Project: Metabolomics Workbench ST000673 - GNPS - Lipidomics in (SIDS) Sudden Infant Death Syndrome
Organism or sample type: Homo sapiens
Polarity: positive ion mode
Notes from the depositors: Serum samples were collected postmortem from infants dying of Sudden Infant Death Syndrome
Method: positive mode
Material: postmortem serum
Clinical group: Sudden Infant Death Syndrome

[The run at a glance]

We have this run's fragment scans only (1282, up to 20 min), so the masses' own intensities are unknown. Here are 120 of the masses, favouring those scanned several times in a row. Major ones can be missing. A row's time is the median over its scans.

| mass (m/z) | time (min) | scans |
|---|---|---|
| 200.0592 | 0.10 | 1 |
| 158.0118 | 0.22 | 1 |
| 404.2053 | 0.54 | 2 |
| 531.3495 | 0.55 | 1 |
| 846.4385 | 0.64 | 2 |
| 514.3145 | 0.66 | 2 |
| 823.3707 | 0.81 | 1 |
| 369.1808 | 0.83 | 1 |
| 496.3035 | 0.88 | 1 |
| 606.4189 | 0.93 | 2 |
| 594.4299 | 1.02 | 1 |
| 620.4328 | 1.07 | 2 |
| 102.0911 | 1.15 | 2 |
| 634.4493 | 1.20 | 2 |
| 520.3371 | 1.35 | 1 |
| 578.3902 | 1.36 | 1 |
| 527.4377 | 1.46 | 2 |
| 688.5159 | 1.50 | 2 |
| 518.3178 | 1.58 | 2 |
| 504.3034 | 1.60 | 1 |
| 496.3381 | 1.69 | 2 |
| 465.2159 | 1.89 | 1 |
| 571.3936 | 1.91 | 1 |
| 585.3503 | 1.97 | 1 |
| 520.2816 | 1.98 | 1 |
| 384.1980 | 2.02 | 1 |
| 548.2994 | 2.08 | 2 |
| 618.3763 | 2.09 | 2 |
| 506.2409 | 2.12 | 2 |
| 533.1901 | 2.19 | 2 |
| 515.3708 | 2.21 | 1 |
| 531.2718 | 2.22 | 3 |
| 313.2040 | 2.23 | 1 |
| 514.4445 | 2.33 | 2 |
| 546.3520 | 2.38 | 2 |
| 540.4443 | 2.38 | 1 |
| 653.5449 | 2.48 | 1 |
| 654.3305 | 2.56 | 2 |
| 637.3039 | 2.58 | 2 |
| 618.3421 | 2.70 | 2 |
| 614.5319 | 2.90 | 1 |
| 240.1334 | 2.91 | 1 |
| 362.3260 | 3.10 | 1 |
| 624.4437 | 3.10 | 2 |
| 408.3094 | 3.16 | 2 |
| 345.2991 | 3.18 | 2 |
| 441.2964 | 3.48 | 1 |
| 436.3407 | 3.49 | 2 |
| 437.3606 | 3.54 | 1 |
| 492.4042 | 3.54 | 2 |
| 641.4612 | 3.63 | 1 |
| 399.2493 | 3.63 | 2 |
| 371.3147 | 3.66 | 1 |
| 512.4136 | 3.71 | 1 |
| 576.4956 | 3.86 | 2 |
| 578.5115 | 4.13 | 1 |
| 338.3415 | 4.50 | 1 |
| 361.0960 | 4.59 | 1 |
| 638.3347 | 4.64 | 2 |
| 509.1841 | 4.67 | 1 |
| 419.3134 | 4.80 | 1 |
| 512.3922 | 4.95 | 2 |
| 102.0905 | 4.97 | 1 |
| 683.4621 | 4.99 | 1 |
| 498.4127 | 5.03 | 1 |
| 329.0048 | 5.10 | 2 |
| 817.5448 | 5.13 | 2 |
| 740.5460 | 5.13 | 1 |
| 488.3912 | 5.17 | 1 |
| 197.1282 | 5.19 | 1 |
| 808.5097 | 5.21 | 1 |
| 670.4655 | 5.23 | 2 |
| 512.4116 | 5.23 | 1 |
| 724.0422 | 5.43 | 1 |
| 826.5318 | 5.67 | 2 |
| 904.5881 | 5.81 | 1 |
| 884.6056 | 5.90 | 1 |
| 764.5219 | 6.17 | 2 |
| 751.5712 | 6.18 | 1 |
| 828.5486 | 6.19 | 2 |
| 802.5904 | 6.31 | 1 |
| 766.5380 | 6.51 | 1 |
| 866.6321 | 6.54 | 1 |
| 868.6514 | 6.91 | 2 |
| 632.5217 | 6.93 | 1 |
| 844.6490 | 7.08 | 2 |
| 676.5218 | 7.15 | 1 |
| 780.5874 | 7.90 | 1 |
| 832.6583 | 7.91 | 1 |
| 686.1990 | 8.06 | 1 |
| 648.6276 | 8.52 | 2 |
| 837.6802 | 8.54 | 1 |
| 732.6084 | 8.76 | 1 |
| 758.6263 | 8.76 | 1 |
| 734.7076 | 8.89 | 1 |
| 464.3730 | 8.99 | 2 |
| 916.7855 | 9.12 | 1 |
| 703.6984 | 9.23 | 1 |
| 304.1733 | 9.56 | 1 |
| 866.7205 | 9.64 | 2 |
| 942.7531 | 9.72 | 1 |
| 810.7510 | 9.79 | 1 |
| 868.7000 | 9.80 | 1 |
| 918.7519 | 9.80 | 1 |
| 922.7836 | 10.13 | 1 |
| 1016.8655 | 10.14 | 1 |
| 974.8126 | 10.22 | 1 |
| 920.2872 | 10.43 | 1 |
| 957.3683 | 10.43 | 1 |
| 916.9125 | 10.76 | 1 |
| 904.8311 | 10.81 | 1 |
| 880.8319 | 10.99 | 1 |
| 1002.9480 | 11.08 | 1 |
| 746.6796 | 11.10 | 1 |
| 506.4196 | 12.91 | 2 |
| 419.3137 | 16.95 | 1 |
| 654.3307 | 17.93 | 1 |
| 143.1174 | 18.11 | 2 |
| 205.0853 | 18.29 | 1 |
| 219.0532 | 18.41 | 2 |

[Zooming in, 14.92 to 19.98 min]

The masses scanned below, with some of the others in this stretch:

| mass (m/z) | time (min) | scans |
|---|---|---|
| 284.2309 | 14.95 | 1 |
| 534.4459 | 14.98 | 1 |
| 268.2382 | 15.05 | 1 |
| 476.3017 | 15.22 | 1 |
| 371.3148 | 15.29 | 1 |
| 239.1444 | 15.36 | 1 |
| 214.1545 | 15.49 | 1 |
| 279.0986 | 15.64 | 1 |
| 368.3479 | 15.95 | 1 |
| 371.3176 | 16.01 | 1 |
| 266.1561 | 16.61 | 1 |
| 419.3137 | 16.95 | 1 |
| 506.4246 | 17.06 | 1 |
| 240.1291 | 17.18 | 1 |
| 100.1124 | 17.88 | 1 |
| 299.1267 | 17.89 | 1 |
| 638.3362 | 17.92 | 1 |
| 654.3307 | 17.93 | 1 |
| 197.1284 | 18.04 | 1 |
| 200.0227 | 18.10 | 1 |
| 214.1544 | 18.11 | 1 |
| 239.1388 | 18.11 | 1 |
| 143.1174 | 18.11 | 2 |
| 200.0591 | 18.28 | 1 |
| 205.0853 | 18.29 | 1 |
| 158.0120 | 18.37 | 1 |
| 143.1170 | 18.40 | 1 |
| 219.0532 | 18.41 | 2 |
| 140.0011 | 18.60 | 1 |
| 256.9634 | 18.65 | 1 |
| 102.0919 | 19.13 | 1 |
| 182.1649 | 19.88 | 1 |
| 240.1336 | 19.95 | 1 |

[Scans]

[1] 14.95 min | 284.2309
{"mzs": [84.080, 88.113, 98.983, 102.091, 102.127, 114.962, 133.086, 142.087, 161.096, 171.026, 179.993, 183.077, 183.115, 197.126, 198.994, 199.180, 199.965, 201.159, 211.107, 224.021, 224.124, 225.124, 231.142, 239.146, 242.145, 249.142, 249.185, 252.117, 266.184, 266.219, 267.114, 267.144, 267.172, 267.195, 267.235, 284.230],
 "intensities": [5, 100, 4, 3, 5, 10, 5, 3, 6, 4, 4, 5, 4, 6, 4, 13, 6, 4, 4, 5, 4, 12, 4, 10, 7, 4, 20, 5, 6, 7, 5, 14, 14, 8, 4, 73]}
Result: Formula candidates: C15H30N3O2+ 0.27. By mass alone: 88.113 C5H14N+, 84.080 C5H10N+.

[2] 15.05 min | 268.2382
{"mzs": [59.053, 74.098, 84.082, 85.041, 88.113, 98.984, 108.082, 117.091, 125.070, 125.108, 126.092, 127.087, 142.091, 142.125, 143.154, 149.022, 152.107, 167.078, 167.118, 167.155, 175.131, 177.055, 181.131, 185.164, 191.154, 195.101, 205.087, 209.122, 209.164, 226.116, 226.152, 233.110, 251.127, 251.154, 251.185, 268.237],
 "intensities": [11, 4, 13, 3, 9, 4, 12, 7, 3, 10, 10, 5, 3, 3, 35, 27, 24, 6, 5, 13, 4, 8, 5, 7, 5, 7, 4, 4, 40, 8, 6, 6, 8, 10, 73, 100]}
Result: By mass alone: 167.155 C10H19N2+, 167.118 C9H15N2O+, 143.154 C8H19N2+, 127.087 C6H11N2O+, 125.108 C7H13N2+.

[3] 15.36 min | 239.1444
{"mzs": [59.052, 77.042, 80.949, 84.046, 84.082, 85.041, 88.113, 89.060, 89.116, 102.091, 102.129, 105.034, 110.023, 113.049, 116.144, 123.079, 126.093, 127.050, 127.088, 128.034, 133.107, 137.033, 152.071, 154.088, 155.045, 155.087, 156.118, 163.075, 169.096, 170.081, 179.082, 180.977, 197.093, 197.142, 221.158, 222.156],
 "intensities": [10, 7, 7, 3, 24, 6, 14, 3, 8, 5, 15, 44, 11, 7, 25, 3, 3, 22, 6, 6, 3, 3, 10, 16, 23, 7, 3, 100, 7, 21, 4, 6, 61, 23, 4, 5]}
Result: No confident match or formula.

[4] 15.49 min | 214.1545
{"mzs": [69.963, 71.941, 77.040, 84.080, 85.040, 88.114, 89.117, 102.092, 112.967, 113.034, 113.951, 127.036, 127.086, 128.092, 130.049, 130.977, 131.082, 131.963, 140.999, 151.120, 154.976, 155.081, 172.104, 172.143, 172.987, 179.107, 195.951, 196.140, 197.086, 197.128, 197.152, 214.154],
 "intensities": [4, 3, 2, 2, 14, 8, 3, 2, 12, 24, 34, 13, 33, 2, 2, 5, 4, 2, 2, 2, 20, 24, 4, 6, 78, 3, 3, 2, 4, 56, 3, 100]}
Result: C10H20N3O2+; most likely C10H19N3O2 as [M+H]+. No structure assigned.

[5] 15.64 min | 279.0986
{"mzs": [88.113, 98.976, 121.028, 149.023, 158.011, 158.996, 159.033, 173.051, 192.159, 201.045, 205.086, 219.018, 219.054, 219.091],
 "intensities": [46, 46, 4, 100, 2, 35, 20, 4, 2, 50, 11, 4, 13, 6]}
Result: Reads as calcium adduct ion (CaC10H20N2O3Na+).

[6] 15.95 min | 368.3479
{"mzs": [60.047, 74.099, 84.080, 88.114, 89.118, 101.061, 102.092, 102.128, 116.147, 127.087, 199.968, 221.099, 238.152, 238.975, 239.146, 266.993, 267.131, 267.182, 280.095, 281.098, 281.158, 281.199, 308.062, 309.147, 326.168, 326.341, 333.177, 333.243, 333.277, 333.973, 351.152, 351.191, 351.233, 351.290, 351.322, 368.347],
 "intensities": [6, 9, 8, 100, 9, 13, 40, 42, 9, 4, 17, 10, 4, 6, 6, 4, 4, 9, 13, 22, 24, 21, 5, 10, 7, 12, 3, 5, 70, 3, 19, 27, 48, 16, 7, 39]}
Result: By mass alone: 102.128 C6H16N+, 84.080 C5H10N+.

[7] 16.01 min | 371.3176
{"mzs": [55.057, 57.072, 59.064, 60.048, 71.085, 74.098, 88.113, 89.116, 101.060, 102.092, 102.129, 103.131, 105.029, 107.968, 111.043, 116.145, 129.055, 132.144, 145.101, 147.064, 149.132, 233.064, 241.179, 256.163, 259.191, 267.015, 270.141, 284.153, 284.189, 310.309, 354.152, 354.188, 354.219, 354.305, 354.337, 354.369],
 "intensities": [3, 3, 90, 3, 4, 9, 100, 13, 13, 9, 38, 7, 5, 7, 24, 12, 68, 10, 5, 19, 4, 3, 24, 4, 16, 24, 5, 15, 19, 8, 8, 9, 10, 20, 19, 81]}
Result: Ion formula probably C22H43O4+.

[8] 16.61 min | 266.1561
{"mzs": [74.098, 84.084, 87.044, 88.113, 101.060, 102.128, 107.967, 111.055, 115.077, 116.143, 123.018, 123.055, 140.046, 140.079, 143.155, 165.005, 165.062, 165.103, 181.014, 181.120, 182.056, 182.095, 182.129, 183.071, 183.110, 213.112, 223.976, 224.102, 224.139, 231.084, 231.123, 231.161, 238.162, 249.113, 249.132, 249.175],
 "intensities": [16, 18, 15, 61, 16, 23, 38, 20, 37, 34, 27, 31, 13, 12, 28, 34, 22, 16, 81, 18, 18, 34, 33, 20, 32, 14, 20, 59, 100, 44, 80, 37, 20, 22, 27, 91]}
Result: Precursor loses CO to 238.162. By mass alone: 116.143 C7H18N+, 102.128 C6H16N+.

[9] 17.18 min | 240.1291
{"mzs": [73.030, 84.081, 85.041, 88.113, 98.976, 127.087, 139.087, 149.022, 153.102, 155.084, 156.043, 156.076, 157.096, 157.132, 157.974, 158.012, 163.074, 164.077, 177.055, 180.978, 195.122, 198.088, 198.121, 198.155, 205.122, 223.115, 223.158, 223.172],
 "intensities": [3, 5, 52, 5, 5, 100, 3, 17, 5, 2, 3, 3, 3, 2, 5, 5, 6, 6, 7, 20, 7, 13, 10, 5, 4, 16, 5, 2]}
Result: No confident match or formula.

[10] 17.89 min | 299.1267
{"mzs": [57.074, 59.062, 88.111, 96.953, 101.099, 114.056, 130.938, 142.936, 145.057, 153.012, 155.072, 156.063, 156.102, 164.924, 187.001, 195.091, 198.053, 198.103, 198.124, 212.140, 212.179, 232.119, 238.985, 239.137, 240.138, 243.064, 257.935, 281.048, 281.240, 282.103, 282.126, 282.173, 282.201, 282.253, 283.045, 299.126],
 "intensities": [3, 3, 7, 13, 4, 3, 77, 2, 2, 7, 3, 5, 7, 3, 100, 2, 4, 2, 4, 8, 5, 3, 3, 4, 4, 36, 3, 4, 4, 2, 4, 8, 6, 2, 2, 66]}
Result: Precursor loses C4H8 to 243.064. By mass alone: 156.102 C8H14NO2+, 88.111 C5H14N+.

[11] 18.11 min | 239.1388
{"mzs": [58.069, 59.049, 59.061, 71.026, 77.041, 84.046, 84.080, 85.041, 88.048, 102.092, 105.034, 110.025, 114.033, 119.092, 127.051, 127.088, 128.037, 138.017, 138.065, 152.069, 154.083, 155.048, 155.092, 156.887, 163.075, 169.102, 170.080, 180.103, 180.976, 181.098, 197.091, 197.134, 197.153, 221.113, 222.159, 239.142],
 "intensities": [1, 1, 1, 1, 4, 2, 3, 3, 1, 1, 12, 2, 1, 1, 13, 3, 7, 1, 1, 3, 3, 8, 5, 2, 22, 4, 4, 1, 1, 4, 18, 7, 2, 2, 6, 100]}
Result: Formula candidates: C12H19N2O3+ 0.36. By mass alone: 84.080 C5H10N+, 59.049 C3H7O+.

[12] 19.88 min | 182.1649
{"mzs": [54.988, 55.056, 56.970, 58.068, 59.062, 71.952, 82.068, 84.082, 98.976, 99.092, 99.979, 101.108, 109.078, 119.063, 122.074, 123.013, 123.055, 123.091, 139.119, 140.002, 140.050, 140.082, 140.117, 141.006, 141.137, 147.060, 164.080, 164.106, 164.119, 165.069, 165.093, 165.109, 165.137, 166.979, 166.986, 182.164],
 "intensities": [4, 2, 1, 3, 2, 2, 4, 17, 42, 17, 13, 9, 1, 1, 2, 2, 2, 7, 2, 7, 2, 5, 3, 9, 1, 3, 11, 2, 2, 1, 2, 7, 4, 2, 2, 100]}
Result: Ion formula probably C10H20N3+. The call may need more than this one scan.

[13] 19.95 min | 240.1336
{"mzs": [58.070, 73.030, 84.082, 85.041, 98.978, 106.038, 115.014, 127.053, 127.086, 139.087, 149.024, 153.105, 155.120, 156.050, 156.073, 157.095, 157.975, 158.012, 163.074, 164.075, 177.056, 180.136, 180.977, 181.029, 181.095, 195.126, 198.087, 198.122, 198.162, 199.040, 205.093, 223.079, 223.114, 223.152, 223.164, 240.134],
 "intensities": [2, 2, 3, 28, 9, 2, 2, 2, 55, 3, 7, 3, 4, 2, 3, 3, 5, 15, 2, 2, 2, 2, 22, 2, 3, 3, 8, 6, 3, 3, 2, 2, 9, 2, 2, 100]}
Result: Precursor loses C3H6 to 198.087. By mass alone: 84.082 C5H10N+.

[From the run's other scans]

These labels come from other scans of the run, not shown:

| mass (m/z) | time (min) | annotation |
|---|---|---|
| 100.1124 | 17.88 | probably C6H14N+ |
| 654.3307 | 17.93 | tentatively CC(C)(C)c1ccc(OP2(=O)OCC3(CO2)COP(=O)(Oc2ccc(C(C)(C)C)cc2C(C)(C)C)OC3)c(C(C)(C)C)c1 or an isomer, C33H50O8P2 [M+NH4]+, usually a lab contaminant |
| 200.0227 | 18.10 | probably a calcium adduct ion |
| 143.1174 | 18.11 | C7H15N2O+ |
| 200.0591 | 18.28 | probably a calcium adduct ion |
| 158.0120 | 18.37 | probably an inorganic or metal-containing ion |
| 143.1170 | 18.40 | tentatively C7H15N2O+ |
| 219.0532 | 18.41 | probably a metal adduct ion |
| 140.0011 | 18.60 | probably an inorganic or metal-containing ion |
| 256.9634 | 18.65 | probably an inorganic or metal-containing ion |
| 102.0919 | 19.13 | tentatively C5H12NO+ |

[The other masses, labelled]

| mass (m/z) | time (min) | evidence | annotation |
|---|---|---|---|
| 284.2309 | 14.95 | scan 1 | unassigned |
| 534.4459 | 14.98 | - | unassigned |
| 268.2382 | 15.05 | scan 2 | unassigned |
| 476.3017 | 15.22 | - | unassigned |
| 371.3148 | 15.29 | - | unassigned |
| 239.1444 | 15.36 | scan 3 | unassigned |
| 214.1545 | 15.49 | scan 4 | probably C10H19N3O2 [M+H]+ |
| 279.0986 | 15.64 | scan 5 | probably a calcium adduct ion |
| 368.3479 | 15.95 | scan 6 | unassigned |
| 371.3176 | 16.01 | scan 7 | tentatively C22H43O4+ |
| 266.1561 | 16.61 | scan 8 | unassigned |
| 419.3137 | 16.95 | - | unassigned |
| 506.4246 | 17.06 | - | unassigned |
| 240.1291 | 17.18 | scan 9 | unassigned |
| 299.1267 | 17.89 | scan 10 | unassigned |
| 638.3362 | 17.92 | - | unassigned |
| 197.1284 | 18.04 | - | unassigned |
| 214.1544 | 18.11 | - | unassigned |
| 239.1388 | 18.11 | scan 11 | unassigned |
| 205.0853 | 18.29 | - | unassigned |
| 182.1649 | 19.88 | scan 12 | tentatively C10H20N3+ |
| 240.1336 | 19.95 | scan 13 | unassigned |